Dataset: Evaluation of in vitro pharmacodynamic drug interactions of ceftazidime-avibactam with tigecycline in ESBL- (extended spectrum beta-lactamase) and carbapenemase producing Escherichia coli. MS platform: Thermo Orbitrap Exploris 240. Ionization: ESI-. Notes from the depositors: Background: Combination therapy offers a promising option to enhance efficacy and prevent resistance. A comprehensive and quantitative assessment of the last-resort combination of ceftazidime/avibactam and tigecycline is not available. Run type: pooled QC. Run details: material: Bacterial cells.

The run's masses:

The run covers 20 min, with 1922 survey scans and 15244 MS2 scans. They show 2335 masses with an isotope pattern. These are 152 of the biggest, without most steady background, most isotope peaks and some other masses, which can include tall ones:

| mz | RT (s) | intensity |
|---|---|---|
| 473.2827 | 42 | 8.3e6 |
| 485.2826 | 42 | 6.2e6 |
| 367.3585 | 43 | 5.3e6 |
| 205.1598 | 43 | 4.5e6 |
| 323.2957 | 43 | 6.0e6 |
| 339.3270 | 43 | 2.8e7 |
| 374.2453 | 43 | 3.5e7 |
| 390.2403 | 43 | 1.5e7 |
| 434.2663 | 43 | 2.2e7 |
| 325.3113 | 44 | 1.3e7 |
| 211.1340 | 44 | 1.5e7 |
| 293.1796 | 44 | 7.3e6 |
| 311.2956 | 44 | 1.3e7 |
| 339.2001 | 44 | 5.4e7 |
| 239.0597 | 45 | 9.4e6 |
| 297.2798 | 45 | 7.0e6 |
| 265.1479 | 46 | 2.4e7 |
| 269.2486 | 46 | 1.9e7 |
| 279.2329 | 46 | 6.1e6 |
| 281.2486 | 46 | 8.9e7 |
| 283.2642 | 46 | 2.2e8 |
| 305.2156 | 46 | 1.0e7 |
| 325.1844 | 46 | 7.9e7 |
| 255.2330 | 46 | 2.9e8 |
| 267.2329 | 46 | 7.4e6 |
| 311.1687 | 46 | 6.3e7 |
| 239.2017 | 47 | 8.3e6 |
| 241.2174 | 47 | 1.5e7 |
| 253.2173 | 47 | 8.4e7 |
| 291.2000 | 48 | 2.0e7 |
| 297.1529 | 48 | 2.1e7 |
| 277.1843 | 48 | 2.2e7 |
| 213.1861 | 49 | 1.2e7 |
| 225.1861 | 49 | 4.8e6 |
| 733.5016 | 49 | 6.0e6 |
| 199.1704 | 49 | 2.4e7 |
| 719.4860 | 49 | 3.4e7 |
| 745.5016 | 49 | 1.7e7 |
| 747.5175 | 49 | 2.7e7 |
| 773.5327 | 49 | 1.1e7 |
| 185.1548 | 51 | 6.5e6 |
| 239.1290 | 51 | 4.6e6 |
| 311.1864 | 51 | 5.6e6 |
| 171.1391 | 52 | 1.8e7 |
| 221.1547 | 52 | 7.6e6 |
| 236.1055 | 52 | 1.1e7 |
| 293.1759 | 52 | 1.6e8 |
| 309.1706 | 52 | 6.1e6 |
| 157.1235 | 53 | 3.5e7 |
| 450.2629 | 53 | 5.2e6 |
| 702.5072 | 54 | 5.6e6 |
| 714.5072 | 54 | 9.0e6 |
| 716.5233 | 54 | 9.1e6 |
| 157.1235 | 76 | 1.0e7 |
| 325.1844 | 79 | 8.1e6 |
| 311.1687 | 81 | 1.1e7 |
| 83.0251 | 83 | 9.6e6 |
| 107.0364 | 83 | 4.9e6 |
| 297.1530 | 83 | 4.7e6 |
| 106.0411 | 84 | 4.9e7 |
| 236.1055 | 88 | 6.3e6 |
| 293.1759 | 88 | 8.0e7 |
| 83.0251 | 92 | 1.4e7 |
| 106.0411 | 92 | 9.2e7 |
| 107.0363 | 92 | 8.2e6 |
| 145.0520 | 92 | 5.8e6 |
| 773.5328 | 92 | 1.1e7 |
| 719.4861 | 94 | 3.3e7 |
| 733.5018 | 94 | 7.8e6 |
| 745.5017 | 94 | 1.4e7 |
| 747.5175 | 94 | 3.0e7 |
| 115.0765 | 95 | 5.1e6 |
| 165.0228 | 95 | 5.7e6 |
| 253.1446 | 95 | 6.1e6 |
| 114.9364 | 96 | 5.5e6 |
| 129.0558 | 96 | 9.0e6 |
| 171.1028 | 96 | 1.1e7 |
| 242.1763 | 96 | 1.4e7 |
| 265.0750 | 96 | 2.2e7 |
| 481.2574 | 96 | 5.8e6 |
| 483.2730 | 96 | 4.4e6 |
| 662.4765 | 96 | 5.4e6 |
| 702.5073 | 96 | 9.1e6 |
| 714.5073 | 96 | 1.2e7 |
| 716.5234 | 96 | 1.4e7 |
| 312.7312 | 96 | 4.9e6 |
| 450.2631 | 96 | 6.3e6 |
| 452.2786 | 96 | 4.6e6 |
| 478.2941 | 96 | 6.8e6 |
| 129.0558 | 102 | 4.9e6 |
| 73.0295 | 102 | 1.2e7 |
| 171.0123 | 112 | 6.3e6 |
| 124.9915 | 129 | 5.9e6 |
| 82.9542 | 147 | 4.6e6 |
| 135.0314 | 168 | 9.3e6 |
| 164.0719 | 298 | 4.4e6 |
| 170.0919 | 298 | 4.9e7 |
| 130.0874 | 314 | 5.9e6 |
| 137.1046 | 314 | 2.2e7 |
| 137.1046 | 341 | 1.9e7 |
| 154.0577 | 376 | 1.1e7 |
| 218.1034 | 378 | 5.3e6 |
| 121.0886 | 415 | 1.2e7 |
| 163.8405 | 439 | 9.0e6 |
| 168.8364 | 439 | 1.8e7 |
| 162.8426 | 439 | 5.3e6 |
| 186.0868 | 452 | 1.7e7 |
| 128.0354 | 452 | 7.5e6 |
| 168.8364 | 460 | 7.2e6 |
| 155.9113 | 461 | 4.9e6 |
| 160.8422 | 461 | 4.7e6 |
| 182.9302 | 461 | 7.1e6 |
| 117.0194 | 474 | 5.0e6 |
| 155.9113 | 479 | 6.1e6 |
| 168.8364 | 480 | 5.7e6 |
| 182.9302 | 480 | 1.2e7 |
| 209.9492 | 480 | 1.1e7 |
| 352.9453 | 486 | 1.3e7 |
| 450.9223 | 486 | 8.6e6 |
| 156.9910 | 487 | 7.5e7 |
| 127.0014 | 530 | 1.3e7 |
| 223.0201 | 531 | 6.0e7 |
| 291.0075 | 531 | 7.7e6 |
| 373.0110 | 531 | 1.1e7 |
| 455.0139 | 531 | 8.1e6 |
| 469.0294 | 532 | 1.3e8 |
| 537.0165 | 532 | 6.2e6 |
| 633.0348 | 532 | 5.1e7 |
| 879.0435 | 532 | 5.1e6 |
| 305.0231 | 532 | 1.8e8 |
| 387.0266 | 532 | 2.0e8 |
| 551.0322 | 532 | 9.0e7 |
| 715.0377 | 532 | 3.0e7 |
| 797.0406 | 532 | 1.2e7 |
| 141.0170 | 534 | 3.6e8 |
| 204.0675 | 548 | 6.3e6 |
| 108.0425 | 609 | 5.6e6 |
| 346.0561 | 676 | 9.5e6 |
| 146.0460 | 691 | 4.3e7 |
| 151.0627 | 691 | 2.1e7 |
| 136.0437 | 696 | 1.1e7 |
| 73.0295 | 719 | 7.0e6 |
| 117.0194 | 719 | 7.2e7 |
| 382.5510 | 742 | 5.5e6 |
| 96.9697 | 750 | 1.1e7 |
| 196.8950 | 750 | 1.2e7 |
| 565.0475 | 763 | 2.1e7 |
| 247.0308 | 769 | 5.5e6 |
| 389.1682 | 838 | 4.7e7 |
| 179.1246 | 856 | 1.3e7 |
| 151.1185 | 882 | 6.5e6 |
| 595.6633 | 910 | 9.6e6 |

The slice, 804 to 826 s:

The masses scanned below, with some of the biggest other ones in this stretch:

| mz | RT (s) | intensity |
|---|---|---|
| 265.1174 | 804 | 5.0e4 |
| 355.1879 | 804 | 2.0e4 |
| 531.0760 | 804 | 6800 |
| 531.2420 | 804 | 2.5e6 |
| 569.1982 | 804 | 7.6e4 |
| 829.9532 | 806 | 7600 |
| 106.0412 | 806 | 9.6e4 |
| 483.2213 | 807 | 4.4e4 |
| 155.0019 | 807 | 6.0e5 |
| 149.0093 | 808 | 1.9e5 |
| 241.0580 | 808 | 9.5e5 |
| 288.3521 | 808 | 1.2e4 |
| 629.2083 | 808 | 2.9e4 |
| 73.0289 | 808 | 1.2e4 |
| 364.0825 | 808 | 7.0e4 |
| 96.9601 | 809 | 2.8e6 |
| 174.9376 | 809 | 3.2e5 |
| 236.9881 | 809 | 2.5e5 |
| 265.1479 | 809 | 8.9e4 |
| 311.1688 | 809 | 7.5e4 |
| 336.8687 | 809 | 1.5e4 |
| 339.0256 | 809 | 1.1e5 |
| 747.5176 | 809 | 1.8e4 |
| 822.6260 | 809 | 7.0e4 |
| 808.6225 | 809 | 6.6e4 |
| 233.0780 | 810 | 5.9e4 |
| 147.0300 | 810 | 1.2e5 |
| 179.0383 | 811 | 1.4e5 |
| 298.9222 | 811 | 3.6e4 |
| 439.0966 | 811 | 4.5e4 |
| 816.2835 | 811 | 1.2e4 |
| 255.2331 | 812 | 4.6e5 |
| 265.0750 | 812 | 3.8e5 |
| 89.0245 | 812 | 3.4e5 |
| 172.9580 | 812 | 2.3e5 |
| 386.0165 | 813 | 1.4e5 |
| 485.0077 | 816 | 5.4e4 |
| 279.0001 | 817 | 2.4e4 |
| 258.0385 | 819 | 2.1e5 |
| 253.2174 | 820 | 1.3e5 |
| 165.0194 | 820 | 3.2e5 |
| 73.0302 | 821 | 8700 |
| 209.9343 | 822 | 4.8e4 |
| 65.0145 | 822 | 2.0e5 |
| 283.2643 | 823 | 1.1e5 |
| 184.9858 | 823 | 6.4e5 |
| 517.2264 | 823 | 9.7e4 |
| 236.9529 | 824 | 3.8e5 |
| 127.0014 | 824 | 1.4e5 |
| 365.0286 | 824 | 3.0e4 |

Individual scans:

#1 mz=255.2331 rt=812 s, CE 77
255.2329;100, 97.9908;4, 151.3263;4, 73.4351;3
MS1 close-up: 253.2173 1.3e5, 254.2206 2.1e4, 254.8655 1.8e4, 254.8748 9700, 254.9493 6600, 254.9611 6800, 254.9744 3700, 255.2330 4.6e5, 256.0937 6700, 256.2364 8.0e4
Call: Composition C16H31O2-; not identified further. A better scan would help confirm this.

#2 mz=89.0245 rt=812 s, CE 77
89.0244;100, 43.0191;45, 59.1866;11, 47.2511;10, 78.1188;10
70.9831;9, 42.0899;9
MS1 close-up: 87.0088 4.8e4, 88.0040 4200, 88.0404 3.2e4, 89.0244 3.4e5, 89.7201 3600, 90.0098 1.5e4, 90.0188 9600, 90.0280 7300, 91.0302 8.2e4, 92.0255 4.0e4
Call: Composition C3H5O3-; not identified further. A better scan would help confirm this.

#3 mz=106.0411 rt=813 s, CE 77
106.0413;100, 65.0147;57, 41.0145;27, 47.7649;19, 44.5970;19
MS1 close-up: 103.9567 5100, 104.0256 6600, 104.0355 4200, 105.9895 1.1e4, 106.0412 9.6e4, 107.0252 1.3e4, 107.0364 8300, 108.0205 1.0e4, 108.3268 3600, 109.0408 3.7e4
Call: C5H4N3-; most likely C5H5N3 as [M-H]-. No structure assigned. Estimated probability 0.86.
Possible structures for C5H5N3 [M-H]- (probability): 0.10 5-ethynyl-1H-imidazol-2-amine, C#Cc1cnc(N)[nH]1 | 0.04 CC(CC#N)=NC#N (in silico) | 0.86 not listed
Peak assignments: 65.0147 = C3HN2- loss of C2H3N | 106.0413 = C5H4N3- (precursor)

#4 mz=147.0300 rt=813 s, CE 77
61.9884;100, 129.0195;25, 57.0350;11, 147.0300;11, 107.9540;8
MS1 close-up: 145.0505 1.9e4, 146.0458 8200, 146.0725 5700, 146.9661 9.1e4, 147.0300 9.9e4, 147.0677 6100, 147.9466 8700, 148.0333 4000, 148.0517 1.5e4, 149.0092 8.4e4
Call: Composition C5H7O5-; not identified further. Much of the strong signal is not assigned to this ion. The spectrum may be mixed.

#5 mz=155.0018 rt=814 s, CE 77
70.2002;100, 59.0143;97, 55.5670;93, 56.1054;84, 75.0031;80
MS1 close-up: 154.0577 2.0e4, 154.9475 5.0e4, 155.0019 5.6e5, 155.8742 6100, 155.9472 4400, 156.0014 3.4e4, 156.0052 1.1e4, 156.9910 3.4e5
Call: Tentative composition C3H7O5S-. A better scan would help confirm this.

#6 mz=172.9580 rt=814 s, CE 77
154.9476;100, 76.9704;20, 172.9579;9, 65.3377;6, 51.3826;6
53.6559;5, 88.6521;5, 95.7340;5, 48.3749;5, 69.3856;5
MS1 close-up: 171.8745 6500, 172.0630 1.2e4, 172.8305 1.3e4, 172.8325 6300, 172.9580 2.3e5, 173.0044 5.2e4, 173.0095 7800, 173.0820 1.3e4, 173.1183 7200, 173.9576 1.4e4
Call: Tentative composition C2H5O5S2-. A better scan would help confirm this. Estimated probability 0.87.
Peak assignments: 76.9704 = CHO2S- loss of CH4O3S | 154.9476 = C2H3O4S2- loss of H2O | 172.9579 = C2H5O5S2- (precursor)

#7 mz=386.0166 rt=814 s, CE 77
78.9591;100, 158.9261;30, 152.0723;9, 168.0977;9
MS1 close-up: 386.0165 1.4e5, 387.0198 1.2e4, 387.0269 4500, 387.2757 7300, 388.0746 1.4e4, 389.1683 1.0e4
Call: [M-H]- of C9H15N3O10P2; best candidate, uncertain: 2'-deoxycytidine 5'-diphosphate, Nc1ccn(C2CC(O)C(COP(=O)(O)OP(=O)(O)O)O2)c(=O)n1. Estimated probability 0.61.
Possible structures for C9H15N3O10P2 [M-H]- (probability): 0.61 2'-deoxycytidine 5'-diphosphate, Nc1ccn(C2CC(O)C(COP(=O)(O)OP(=O)(O)O)O2)c(=O)n1 | 0.07 2'-Deoxycytidine 3',5'-diphosphate, Nc1ccn(C2CC(OP(=O)(O)O)C(COP(=O)(O)O)O2)c(=O)n1 | 0.07 O=c1nc(O)ccn1C1CC(O)C(COP(=O)(O)NP(=O)(O)O)O1 | 0.25 not listed
Peak assignments: 78.9591 = O3P- | 152.0723 = C8H10NO2-

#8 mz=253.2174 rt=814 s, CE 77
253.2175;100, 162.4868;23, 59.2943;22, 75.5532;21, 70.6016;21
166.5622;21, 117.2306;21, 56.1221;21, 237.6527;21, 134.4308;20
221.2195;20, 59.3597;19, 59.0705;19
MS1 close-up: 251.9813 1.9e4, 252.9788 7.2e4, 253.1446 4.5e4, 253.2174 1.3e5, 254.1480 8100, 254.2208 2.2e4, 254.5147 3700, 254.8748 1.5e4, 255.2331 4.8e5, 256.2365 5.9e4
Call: Composition C16H29O2-; not identified further. A better scan would help confirm this. Much of the strong signal is not assigned to this ion.

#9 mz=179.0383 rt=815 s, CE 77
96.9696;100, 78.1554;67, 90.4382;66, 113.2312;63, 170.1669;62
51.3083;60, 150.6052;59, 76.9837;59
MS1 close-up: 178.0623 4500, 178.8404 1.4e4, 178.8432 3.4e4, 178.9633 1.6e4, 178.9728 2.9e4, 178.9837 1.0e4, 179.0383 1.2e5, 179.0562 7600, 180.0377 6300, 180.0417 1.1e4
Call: Tentative composition C6H11O4S-. A better scan would help confirm this. Much of the strong signal is not assigned to this ion.

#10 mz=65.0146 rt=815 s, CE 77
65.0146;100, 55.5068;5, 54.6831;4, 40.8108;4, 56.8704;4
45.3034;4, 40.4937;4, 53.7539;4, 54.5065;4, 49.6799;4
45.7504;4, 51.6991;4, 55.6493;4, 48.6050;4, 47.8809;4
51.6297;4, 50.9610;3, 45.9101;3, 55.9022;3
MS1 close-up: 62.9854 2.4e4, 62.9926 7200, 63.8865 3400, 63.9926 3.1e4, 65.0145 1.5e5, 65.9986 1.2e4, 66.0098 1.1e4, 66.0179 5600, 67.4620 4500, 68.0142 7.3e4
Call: C3HN2-; most likely C3H2N2 as [M-H]-. No structure assigned.

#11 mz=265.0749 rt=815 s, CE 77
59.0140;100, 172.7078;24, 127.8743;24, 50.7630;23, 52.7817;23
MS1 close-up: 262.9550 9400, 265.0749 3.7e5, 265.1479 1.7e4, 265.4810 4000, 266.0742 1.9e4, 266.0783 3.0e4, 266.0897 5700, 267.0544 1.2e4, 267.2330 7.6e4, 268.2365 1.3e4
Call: C10H17O6S-; most likely C10H18O6S as [M-H]-. No structure assigned. A better scan would help confirm this. Estimated probability 0.71.
Peak assignments: 59.0140 = C2H3O2-

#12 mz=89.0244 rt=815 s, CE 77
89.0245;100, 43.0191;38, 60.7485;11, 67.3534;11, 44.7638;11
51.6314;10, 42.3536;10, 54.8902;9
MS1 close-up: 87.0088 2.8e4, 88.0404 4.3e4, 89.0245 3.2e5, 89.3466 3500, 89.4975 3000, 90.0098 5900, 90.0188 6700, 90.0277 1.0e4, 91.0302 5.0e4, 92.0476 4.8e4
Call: Composition C3H5O3-; not identified further. A better scan would help confirm this.

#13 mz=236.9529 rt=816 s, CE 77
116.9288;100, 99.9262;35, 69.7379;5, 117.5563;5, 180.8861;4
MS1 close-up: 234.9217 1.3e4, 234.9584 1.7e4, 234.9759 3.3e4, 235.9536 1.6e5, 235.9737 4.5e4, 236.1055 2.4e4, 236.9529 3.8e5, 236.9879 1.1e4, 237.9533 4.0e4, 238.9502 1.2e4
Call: Likely inorganic or metal-containing ion. A better scan would help confirm this. Estimated probability 0.78.

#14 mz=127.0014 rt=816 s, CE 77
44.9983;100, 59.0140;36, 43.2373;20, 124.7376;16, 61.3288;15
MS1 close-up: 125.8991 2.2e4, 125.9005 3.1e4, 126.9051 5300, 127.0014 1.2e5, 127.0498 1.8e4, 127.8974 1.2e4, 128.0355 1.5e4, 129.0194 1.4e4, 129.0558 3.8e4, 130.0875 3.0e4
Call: Probably not a sample metabolite as such: salt cluster ion, C3H4O4Na-. Estimated probability 0.97.

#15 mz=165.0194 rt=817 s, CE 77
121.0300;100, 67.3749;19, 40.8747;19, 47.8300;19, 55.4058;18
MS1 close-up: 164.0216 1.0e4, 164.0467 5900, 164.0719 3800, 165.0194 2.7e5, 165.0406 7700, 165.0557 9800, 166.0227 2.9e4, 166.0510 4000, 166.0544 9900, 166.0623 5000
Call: C8H5O4-; most likely C8H6O4 as [M-H]-. No structure assigned. A better scan would help confirm this. Estimated probability 0.92.
Peak assignments: 121.0300 = C7H5O2- loss of CO2

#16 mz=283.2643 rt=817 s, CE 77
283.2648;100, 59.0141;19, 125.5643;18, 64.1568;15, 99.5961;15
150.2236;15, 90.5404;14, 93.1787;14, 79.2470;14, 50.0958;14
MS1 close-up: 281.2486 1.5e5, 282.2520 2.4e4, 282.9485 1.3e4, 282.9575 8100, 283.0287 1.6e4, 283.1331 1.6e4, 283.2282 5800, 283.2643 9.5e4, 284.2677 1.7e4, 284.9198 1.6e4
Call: Composition C18H35O2-; not identified further. A better scan would help confirm this. Much of the strong signal is not assigned to this ion.

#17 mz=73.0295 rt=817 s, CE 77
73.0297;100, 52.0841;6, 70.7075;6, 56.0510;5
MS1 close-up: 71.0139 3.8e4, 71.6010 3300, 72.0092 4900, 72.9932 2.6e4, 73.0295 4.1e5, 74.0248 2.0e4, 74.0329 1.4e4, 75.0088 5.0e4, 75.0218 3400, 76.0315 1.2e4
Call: Composition C3H5O2-; not identified further. A better scan would help confirm this.

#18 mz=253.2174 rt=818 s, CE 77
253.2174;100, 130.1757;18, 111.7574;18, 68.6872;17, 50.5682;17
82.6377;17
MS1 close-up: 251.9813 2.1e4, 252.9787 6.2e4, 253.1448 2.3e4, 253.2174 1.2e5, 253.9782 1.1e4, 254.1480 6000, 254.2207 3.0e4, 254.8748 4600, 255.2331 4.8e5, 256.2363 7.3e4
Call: Composition C16H29O2-; not identified further. A better scan would help confirm this.

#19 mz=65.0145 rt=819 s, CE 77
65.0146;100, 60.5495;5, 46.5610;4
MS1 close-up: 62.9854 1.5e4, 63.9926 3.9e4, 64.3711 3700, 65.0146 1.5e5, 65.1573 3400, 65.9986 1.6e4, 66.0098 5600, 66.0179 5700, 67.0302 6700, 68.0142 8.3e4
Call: Tentative composition C3HN2-. A better scan would help confirm this.

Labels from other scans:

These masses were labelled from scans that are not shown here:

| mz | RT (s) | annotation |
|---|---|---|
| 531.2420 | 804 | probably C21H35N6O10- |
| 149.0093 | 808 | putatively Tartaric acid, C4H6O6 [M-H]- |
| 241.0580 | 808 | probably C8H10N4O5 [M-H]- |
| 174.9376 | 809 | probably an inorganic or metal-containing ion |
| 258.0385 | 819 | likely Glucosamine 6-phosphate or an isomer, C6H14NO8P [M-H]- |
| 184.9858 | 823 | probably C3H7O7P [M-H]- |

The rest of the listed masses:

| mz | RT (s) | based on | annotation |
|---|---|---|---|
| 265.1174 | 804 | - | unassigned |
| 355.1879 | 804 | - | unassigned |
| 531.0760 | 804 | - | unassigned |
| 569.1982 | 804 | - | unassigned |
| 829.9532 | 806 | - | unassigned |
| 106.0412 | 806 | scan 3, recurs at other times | probably C5H5N3 [M-H]- (perhaps background, or a peak's tail) |
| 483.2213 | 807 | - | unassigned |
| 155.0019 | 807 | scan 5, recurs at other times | tentatively C3H7O5S- (perhaps background, or a peak's tail) |
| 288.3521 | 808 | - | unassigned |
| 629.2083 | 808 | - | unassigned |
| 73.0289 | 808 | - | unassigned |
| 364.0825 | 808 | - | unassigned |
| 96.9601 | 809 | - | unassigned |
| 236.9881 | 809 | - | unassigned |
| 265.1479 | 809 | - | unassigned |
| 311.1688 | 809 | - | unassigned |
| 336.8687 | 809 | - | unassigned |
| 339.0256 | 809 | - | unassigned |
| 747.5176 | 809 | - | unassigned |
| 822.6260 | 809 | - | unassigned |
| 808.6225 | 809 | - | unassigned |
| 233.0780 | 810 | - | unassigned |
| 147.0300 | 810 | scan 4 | probably C5H7O5- (the spectrum may be mixed) |
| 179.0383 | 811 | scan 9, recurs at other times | tentatively C6H11O4S- (the spectrum may be mixed) (perhaps background, or a peak's tail) |
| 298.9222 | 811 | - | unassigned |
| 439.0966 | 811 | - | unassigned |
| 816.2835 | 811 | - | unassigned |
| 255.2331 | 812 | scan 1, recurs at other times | probably C16H31O2- (perhaps background, or a peak's tail) |
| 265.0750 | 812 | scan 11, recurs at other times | probably C10H18O6S [M-H]- (perhaps background, or a peak's tail) |
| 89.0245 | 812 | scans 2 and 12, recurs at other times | probably C3H5O3- (perhaps background, or a peak's tail) |
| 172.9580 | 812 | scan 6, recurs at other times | tentatively C2H5O5S2- (perhaps background, or a peak's tail) |
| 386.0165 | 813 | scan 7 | tentatively 2'-deoxycytidine 5'-diphosphate, C9H15N3O10P2 [M-H]- |
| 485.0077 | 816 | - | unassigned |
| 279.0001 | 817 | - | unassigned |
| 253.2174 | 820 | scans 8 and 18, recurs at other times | probably C16H29O2- (the spectrum may be mixed) (perhaps background, or a peak's tail) |
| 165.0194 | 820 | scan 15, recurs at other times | probably C8H6O4 [M-H]- (perhaps background, or a peak's tail) |
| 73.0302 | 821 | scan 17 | probably C3H5O2- |
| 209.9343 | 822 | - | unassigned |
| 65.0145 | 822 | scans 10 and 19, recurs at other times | probably C3H2N2 [M-H]- (perhaps background, or a peak's tail) |
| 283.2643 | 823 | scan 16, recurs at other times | probably C18H35O2- (the spectrum may be mixed) (perhaps background, or a peak's tail) |
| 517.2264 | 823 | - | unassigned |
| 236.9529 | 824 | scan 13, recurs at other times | probably an inorganic or metal-containing ion (perhaps background, or a peak's tail) |
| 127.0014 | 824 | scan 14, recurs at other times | probably a salt cluster ion (perhaps background, or a peak's tail) |
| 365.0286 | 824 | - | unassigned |